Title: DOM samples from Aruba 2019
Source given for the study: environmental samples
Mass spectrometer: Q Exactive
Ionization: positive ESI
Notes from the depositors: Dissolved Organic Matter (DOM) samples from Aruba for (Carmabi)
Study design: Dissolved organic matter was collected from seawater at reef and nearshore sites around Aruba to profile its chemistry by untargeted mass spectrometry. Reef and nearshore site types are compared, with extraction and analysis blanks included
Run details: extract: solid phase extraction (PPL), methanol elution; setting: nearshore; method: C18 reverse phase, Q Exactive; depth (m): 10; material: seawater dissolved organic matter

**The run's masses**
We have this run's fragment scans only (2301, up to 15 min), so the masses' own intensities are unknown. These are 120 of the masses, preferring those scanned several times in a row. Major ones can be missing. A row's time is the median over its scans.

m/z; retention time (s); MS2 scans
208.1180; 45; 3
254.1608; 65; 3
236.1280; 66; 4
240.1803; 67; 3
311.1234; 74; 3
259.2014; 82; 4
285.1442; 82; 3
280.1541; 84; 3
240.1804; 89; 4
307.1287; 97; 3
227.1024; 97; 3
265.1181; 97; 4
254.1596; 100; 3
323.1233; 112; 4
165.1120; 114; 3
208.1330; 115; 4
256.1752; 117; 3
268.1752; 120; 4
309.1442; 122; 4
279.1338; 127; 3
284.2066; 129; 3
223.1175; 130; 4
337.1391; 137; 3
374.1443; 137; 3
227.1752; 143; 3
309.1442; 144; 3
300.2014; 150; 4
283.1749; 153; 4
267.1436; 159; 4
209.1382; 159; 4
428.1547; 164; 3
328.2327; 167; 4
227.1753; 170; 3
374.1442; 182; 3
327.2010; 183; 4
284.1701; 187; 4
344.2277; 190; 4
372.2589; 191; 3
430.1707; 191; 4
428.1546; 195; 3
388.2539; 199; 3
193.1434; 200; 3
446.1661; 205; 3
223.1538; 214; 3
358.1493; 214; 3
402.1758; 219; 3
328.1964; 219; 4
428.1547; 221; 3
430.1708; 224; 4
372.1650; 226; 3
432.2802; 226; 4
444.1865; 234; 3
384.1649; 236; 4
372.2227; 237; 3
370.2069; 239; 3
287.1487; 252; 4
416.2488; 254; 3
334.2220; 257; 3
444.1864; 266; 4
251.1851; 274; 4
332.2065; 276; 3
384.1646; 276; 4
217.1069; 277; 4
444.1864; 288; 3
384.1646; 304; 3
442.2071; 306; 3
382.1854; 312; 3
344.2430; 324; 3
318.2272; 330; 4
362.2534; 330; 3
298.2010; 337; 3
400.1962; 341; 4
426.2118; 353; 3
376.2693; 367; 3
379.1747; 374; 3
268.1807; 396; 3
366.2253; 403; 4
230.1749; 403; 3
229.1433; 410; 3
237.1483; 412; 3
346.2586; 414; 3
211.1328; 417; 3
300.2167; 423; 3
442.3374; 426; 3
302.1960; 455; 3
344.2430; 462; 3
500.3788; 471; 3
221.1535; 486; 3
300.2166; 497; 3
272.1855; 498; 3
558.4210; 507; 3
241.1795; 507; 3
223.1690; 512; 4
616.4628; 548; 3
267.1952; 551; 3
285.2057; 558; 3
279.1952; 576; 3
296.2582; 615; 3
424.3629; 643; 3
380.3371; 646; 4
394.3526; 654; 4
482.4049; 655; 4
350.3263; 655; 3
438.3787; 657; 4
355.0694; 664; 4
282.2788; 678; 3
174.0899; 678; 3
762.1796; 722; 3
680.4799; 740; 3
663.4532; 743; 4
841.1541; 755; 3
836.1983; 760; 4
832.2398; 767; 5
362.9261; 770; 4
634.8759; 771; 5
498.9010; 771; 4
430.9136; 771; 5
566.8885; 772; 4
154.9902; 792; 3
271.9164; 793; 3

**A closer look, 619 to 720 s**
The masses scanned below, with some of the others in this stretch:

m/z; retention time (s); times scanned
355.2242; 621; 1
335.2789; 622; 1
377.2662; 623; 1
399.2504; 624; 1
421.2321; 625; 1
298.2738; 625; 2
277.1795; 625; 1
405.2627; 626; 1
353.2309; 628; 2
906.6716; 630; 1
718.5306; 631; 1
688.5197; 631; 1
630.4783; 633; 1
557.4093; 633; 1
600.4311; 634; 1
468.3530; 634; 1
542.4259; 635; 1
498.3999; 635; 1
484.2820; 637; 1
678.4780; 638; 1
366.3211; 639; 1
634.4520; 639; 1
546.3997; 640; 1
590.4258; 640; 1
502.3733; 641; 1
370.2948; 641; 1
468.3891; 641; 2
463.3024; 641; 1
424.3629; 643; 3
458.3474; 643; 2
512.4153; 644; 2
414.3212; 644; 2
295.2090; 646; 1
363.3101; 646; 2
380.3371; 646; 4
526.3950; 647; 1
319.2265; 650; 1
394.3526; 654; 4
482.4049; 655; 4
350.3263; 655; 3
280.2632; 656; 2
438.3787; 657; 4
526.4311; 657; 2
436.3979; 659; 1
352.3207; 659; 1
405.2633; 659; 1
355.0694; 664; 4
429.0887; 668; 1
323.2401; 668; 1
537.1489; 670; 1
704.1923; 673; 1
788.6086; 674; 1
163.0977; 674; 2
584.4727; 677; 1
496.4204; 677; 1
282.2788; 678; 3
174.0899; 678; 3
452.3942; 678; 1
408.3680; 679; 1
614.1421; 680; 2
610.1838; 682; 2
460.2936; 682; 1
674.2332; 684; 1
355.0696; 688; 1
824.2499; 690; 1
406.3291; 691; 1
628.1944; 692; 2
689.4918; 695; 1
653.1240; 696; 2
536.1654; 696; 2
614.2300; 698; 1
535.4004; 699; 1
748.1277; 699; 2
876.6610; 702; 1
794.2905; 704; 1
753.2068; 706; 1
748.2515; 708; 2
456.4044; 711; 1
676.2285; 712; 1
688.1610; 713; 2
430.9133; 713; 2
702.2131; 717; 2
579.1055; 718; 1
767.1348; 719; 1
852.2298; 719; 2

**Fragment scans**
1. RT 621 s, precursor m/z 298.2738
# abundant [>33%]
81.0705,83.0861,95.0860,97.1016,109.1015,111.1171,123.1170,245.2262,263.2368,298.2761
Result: The ion is C18H36NO2+. Estimated probability 1.00. Class: Fatty Acyls.
Peak assignments: 81.0705 C6H9+; 83.0861 C6H11+; 95.0860 C7H11+; 97.1016 C7H13+; 109.1015 C8H13+ loss of C10H23NO2; 111.1171 C8H15+ loss of C10H21NO2; 123.1170 C9H15+ loss of C9H21NO2; 245.2262 C18H29+ loss of 2 H2O + NH3; 263.2368 C18H31O+ loss of H2O + NH3; 298.2761 precursor

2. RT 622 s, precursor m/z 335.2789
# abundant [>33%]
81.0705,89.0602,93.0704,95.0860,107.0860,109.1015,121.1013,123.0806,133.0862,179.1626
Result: Ion C18H39O5+, likely [M+H]+ of C18H38O5; structure open. Estimated probability 0.94. Class: Organooxygen compounds.
Peak assignments: 81.0705 C6H9+; 93.0704 C7H9+; 95.0860 C7H11+; 107.0860 C8H11+; 109.1015 C8H13+; 121.1013 C9H13+; 123.0806 C8H11O+
Possible structures for C18H38O5 [M+H]+ (probability): 2-[2-[2-(2-decoxyethoxy)ethoxy]ethoxy]ethanol, CCCCCCCCCCOCCOCCOCCOCCO: 28%; something else: 72%

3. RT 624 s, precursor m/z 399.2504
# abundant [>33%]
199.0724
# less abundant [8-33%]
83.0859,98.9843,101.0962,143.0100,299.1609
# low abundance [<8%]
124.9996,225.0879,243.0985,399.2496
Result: Tri(butoxyethyl)phosphate, CCCCOCCOP(=O)(OCCOCCCC)OCCOCCCC; C18H39O7P, [M+H]+. No standard was run. Estimated probability 0.90. Class: Organic phosphoric acids and derivatives.
Peak assignments: 83.0859 C6H11+; 98.9843 H4O4P+; 101.0962 C6H13O+ from *CCOCCCC; 124.9996 C2H6O4P+; 143.0100 C2H8O5P+; 199.0724 C6H16O5P+; 399.2496 precursor
Possible structures for C18H39O7P [M+H]+ (probability): Tri(butoxyethyl)phosphate, CCCCOCCOP(=O)(OCCOCCCC)OCCOCCCC: 90%; something else: 10%

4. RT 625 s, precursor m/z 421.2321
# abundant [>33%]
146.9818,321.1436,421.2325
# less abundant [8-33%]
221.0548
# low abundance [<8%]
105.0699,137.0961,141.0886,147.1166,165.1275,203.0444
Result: Appears at about the same time as scan 3, and the two masses fit one molecule, C18H39O7P, as [M+H]+ there and [M+Na]+ here. That would make the ion C18H39NaO7P+.
Peak assignments: 141.0886 C6H14NaO2+; 146.9818 C2H5NaO4P+; 147.1166 C11H15+; 203.0444 C6H13NaO4P+; 221.0548 C6H15NaO5P+; 321.1436 C12H27NaO6P+ loss of C6H12O; 421.2325 precursor
Possible structures for C18H39O7P [M+Na]+ (probability): Tri(butoxyethyl)phosphate, CCCCOCCOP(=O)(OCCOCCCC)OCCOCCCC: 17%; something else: 83%

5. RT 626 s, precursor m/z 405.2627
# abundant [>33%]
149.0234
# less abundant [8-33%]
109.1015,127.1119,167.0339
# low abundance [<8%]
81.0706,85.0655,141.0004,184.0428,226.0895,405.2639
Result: Ion C24H37O5+, likely [M+H]+ of C24H36O5; structure open. Estimated probability 0.98. Class: Benzene and substituted derivatives.
Peak assignments: 109.1015 C8H13+; 127.1119 C8H15O+; 149.0234 C8H5O3+; 167.0339 C8H7O4+; 405.2639 precursor
Possible structures for C24H36O5 [M+H]+ (probability): 2-O-octanoyl 1-O-octyl benzene-1,2-dicarboxylate, CCCCCCCCOC(=O)c1ccccc1C(=O)OC(=O)CCCCCCC: 7%; CCCCC(CC)COC(=O)c1ccccc1C(=O)OCC(CC)CCC(C)=O (in silico): 5%; CCCCCCCCOC(=O)c1ccccc1C(=O)OCCCCCCCC=O (in silico): 3%; something else: 85%

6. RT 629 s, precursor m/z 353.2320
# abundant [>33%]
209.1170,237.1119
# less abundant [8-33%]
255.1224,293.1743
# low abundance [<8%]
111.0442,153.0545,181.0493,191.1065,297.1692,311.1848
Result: Tentative composition C20H33O5+. Estimated probability 0.83.
Peak assignments: 153.0545 C8H9O3+; 181.0493 C9H9O4+ loss of C11H24O; 191.1065 C12H15O2+ loss of C8H18O3; 209.1170 C12H17O3+ loss of C8H16O2; 237.1119 C13H17O4+ loss of C7H16O; 255.1224 C13H19O5+ loss of C7H14; 293.1743 C17H25O4+ loss of C3H8O; 297.1692 C16H25O5+ loss of C4H8

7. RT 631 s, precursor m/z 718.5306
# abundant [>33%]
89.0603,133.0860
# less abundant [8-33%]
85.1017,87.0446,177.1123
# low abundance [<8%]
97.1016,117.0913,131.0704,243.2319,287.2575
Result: Ion C35H76NO13+, likely [M+NH4]+ of C35H72O13; structure open. Estimated probability 0.97. Class: Organooxygen compounds.
Peak assignments: 85.1017 C6H13+; 87.0446 C4H7O2+; 89.0603 C4H9O2+; 117.0913 C6H13O2+; 133.0860 C6H13O3+; 177.1123 C8H17O4+; 243.2319 C15H31O2+
Possible structures for C35H72O13 [M+NH4]+ (probability): CCCCCCCCCCCOCCOCCOCCOCCOCCOCCOCCOCCOCCOCCOCCOCCO: 48%; something else: 52%

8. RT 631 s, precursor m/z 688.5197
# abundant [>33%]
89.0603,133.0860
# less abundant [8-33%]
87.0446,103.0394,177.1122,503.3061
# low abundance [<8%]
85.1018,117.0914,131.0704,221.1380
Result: Level 3: related to the [M+NH4]+ ion of Polidocanol, CCCCCCCCCCCCOCCOCCOCCOCCOCCOCCOCCOCCOCCO, with +C4H8O2 (+88.0524 Da). (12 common, 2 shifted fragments) Ion C34H74NO12+, neutral C34H70O12. Treat the relationship as a lead only.
Peak assignments: 85.1018 C6H13+; 87.0446 C4H7O2+; 89.0603 C4H9O2+; 117.0914 C6H13O2+; 131.0704 C6H11O3+; 133.0860 C6H13O3+; 177.1122 C8H17O4+; 221.1380 C10H21O5+; 503.3061 C22H47O12+ loss of C12H27N

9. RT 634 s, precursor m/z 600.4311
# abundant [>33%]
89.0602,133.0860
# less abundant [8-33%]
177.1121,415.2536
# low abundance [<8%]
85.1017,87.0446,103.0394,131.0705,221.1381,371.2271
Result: Ion C29H62NO11+, likely [M+NH4]+ of C29H58O11; structure open. Estimated probability 0.97.
Peak assignments: 87.0446 C4H7O2+; 89.0602 C4H9O2+; 103.0394 C4H7O3+; 133.0860 C6H13O3+; 177.1121 C8H17O4+; 415.2536 C18H39O10+ loss of C11H23NO
Possible structures for C29H58O11 [M+NH4]+ (probability): CCCCCCCCCCCOCCOCCOCCOCCOCCOCCOCCOCCOCC(=O)O (in silico): 15%; CCCCCCCCCCC(=O)OCCOCCOCCOCCOCCOCCOCCOCCOCCO (in silico): 4%; something else: 81%

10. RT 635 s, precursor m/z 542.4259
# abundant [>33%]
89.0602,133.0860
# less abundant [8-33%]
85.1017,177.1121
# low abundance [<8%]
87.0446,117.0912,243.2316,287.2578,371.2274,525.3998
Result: Level 3: related to the [M+NH4]+ ion of Polidocanol, CCCCCCCCCCCCOCCOCCOCCOCCOCCOCCOCCOCCOCCO, with -C3H6O (-58.0419 Da). (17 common, 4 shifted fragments) So [M+NH4]+ of C27H56O9. Treat the relationship as a lead only.
Peak assignments: 85.1017 C6H13+; 87.0446 C4H7O2+; 89.0602 C4H9O2+; 117.0912 C6H13O2+; 133.0860 C6H13O3+; 177.1121 C8H17O4+; 243.2316 C15H31O2+; 371.2274 C16H35O9+ loss of C11H25N; 525.3998 C27H57O9+ loss of NH3

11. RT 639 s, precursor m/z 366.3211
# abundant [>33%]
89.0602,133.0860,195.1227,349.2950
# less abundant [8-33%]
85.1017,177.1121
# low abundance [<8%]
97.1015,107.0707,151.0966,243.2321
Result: Ion C19H44NO5+, likely [M+NH4]+ of C19H40O5; structure open. Estimated probability 0.99. Class: Organooxygen compounds.
Peak assignments: 85.1017 C6H13+; 107.0707 C4H11O3+; 151.0966 C6H15O4+; 195.1227 C8H19O5+ loss of C11H25N; 349.2950 C19H41O5+ loss of NH3
Possible structures for C19H40O5 [M+NH4]+ (probability): 2-[2-[2-(2-undecoxyethoxy)ethoxy]ethoxy]ethanol, CCCCCCCCCCCOCCOCCOCCOCCO: 49%; something else: 51%

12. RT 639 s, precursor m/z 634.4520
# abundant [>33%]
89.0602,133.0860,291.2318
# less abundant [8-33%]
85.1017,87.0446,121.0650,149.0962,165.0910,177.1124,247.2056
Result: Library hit: Nonoxynol-9; C33H60O10; [M+NH4]+; c1cc(CCCCCCCCC)ccc1OCCOCCOCCOCCOCCOCCOCCOCCOCCO. Class: Benzenoids / Phenol ethers.
Peak assignments: 85.1017 C6H13+ from *CCCCCC; 87.0446 C4H7O2+; 89.0602 C4H9O2+ from *CCOCCO; 121.0650 C8H9O+; 133.0860 C6H13O3+ from *CCOCCOCCO; 149.0962 C10H13O+; 165.0910 C10H13O2+; 177.1124 C8H17O4+ from *CCOCCOCCOCCO; 247.2056 C17H27O+ from *CCOc1ccc(CCCCCCCCC)cc1; 291.2318 C19H31O2+ from *CCOCCOc1ccc(CCCCCCCCC)cc1

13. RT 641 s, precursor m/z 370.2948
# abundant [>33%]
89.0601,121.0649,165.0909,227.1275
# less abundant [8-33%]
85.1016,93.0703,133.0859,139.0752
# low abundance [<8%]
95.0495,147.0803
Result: Ion C21H40NO4+, likely [M+NH4]+ of C21H36O4; structure open. Estimated probability 0.99. Class: Phenol ethers.
Peak assignments: 85.1016 C6H13+; 93.0703 C7H9+; 95.0495 C6H7O+; 121.0649 C8H9O+; 139.0752 C8H11O2+; 147.0803 C10H11O+; 165.0909 C10H13O2+; 227.1275 C12H19O4+ loss of C9H21N
Possible structures for C21H36O4 [M+NH4]+ (probability): CCCCCCC(C)(C)c1ccc(OCCOCCOCCO)cc1: 29%; something else: 71%

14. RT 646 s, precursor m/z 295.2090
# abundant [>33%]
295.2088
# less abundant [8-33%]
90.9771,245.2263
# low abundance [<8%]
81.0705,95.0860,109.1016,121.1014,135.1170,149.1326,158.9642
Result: By mass alone: 149.1326 C11H17+, 135.1170 C10H15+, 121.1014 C9H13+, 109.1016 C8H13+, 95.0860 C7H11+, 81.0705 C6H9+. No confident formula. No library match.

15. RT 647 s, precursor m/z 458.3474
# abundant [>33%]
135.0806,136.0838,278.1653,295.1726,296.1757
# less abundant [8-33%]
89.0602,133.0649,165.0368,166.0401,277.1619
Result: The ion is C25H48NO6+. A better scan would help confirm this. Much of the strong signal is not assigned to this ion.

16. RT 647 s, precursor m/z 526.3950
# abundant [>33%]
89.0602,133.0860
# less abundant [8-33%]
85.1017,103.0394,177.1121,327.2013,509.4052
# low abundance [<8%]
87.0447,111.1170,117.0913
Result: Ion C26H56NO9+, likely [M+NH4]+ of C26H52O9; structure open. Estimated probability 0.96.
Peak assignments: 85.1017 C6H13+; 87.0447 C4H7O2+; 89.0602 C4H9O2+; 103.0394 C4H7O3+; 111.1170 C8H15+; 117.0913 C6H13O2+; 133.0860 C6H13O3+; 177.1121 C8H17O4+; 327.2013 C14H31O8+ loss of C12H25NO
Possible structures for C26H52O9 [M+NH4]+ (probability): CCCCCCCCCCCCOCCOCCOCCOCCOCCOCCOCC(=O)O: 18%; something else: 82%

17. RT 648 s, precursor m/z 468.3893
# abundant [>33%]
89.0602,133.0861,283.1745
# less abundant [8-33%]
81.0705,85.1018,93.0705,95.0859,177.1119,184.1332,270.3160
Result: Tentative composition C24H54NO7+. The call may need more than this one scan. Estimated probability 0.66.
Peak assignments: 81.0705 C6H9+; 85.1018 C6H13+; 93.0705 C7H9+; 95.0859 C7H11+; 184.1332 C10H18NO2+; 270.3160 C18H40N+ loss of C6H14O7

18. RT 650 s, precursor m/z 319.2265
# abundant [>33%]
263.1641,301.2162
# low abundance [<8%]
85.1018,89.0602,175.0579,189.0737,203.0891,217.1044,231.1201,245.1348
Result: Ion C20H31O3+, likely [M+H]+ of C20H30O3; structure open. Estimated probability 0.84.
Peak assignments: 85.1018 C6H13+; 263.1641 C16H23O3+ loss of C4H8; 301.2162 C20H29O2+ loss of H2O

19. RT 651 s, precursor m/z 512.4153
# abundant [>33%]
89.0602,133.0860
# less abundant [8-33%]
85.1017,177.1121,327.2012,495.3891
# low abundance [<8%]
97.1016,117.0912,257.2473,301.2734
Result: [M+NH4]+ of C26H54O8; a weak lead is Dodecylheptaglycol, CCCCCCCCCCCCOCCOCCOCCOCCOCCOCCOCCO or something close to it. Estimated probability 0.54. Class: Organooxygen compounds.
Peak assignments: 85.1017 C6H13+; 89.0602 C4H9O2+; 97.1016 C7H13+; 117.0912 C6H13O2+; 133.0860 C6H13O3+; 177.1121 C8H17O4+; 257.2473 C16H33O2+; 327.2012 C14H31O8+ loss of C12H27N; 495.3891 C26H55O8+ loss of NH3

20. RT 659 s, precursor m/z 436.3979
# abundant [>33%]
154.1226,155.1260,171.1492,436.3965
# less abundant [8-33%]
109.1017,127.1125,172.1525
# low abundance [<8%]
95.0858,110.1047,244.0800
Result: Tentative composition C27H51N2O2+. What was isolated is the M+1 isotope of that ion. Estimated probability 0.75.

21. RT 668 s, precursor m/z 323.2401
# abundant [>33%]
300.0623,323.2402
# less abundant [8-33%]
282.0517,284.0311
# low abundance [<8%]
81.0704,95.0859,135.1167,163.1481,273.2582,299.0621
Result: By mass alone: 163.1481 C12H19+, 135.1167 C10H15+, 95.0859 C7H11+, 81.0704 C6H9+. No confident formula. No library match.

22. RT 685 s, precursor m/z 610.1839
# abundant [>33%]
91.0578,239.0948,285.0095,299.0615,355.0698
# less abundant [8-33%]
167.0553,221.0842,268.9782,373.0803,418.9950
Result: Likely siloxane background ion. Estimated probability 0.95.

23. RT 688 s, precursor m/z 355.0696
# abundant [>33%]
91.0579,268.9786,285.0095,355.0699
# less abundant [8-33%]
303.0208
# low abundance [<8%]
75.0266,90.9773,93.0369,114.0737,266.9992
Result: Likely siloxane background ion. Estimated probability 0.95.

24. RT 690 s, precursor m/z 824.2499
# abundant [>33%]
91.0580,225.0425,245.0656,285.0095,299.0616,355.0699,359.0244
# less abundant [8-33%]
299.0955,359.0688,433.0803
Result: Likely siloxane background ion. Estimated probability 0.95.

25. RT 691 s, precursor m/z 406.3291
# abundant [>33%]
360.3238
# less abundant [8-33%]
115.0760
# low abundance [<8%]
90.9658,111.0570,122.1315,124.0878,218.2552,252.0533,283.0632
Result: Ion C23H45NNaO3+, likely [M+Na]+ of C23H45NO3; structure open. This ion alone may not settle the call. Estimated probability 0.86.
Peak assignments: 115.0760 C6H11O2+; 360.3238 C22H43NNaO+ loss of CH2O2

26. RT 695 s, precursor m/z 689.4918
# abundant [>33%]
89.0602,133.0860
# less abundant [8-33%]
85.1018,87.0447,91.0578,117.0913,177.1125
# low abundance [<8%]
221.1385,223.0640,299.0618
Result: By mass alone: 133.0860 C6H13O3+, 117.0913 C6H13O2+, 89.0602 C4H9O2+, 85.1018 C6H13+. No confident formula. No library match.

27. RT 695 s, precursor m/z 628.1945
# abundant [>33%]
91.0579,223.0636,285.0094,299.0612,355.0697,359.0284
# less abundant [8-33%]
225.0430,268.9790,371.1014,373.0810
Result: Likely siloxane background ion. Estimated probability 0.95.

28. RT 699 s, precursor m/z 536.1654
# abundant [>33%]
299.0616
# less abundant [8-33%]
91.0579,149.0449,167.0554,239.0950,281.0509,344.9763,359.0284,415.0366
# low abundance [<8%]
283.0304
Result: By mass alone: 149.0449 C5H9O5+. No confident formula. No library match.

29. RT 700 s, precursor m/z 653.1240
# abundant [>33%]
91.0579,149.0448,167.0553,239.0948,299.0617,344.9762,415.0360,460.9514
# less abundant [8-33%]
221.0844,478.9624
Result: Likely siloxane background ion. Estimated probability 0.95.

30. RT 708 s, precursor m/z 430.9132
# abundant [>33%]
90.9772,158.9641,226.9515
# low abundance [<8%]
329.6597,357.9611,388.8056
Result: Likely salt cluster ion. Estimated probability 0.84.

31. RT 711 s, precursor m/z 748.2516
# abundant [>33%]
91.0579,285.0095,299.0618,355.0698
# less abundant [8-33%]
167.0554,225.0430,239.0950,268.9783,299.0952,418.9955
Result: Likely siloxane background ion. Estimated probability 0.95.

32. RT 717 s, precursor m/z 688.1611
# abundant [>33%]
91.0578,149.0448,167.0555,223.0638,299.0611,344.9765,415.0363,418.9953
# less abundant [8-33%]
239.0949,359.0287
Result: Likely siloxane background ion. Estimated probability 0.95.

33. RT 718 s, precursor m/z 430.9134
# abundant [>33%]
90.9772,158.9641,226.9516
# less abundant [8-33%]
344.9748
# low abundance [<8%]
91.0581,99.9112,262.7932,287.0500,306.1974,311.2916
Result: Likely salt cluster ion. Estimated probability 0.84.

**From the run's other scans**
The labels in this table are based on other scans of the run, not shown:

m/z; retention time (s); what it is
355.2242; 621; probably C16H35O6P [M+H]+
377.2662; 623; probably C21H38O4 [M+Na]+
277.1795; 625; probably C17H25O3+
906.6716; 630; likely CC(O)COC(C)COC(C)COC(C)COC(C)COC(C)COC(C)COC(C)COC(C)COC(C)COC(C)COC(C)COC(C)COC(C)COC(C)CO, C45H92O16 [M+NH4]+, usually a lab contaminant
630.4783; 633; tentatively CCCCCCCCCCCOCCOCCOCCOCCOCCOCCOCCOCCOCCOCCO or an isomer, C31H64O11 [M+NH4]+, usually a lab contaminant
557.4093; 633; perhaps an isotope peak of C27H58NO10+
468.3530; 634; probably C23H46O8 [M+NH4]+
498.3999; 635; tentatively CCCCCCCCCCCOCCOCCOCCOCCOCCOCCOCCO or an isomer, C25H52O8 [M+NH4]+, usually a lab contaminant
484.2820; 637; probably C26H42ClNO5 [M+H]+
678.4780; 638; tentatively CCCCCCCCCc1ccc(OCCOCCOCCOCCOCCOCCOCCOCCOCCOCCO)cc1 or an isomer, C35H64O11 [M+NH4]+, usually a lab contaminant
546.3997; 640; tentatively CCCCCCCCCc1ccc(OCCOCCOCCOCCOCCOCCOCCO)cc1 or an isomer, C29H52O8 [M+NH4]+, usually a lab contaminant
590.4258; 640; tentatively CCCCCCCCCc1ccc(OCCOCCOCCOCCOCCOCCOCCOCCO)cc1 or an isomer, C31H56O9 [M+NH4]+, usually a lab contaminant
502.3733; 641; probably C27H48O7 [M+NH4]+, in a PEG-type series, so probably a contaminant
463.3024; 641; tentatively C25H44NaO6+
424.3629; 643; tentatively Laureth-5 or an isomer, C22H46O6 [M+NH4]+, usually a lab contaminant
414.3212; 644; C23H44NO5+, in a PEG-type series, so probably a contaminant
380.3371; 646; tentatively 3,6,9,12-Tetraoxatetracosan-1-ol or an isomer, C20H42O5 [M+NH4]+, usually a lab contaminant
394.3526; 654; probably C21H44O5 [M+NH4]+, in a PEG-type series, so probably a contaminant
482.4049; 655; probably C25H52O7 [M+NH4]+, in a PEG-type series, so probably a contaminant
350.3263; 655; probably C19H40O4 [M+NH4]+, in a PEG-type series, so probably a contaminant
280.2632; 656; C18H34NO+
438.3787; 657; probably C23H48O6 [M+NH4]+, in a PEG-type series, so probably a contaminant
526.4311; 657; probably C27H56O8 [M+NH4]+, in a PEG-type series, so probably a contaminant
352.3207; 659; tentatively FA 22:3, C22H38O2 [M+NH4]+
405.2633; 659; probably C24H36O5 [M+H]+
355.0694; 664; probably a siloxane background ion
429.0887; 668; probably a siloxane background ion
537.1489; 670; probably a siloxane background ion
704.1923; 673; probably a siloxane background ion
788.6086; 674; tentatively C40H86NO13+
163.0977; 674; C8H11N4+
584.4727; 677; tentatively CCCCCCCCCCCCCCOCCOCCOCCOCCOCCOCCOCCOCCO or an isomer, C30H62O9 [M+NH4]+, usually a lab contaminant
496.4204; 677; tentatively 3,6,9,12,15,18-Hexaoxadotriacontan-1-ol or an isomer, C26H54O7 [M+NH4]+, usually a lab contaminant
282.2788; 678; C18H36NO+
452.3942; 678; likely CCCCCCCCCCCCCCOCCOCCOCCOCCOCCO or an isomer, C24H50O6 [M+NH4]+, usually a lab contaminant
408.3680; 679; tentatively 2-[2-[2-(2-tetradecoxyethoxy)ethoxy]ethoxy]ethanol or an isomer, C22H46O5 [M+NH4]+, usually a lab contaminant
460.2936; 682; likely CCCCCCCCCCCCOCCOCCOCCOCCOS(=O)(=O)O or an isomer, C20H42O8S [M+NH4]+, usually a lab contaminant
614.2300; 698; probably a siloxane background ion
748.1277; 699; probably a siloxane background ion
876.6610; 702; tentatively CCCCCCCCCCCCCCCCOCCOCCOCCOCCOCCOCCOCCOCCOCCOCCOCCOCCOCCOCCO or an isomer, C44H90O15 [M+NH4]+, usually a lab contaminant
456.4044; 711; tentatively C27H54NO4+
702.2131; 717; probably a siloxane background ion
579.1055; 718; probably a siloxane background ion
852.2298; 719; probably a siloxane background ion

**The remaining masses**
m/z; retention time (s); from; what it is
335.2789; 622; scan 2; probably C18H38O5 [M+H]+
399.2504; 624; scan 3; Tri(butoxyethyl)phosphate, C18H39O7P [M+H]+, usually a lab contaminant
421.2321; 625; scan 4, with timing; probably [M+Na]+ of the molecule that gives 399.2504 (Tri(butoxyethyl)phosphate), usually a lab contaminant
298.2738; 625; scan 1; C18H36NO2+
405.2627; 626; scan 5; probably C24H36O5 [M+H]+
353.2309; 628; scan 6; tentatively C20H33O5+
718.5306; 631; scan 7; probably C35H72O13 [M+NH4]+, in a PEG-type series, so probably a contaminant
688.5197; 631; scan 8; probably C34H70O12 [M+NH4]+, in a PEG-type series, so probably a contaminant
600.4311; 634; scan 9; probably C29H58O11 [M+NH4]+
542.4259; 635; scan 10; probably C27H56O9 [M+NH4]+, in a PEG-type series, so probably a contaminant
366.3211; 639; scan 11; probably C19H40O5 [M+NH4]+, in a PEG-type series, so probably a contaminant
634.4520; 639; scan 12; putatively Nonoxynol-9, C33H60O10 [M+NH4]+, usually a lab contaminant
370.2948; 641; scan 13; probably C21H36O4 [M+NH4]+, in a PEG-type series, so probably a contaminant
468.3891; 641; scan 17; tentatively C24H54NO7+, in a PEG-type series, so probably a contaminant
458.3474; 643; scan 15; probably C25H48NO6+ (the spectrum may be mixed), in a PEG-type series, so probably a contaminant
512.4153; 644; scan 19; tentatively Dodecylheptaglycol or an isomer, C26H54O8 [M+NH4]+, usually a lab contaminant
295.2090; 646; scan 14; unknown
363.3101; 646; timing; probably [M+H]+ of the molecule that gives 380.3371 (tentatively 3,6,9,12-Tetraoxatetracosan-1-ol or an isomer), usually a lab contaminant
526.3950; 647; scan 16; probably C26H52O9 [M+NH4]+
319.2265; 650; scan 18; probably C20H30O3 [M+H]+
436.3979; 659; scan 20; perhaps an isotope peak of C27H51N2O2+
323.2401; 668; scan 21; unknown
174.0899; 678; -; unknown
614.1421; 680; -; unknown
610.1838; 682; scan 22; probably a siloxane background ion
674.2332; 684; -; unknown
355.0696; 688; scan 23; probably a siloxane background ion
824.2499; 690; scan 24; probably a siloxane background ion
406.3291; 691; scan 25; probably C23H45NO3 [M+Na]+
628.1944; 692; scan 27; probably a siloxane background ion
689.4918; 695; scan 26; unknown
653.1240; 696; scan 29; probably a siloxane background ion
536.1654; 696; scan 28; unknown
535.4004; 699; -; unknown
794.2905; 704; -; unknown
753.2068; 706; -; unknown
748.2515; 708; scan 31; probably a siloxane background ion
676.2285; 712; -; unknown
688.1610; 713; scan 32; probably a siloxane background ion
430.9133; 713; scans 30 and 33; probably a salt cluster ion
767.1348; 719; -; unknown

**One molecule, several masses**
- At 624 s, 2 masses probably come from one molecule, Tri(butoxyethyl)phosphate (C18H39O7P), usually a lab contaminant: 399.2504 [M+H]+ and 421.2321 [M+Na]+.
- At 646 s, 2 masses probably come from one molecule, tentatively 3,6,9,12-Tetraoxatetracosan-1-ol or an isomer (C20H42O5), usually a lab contaminant: 380.3371 [M+NH4]+ and 363.3101 [M+H]+.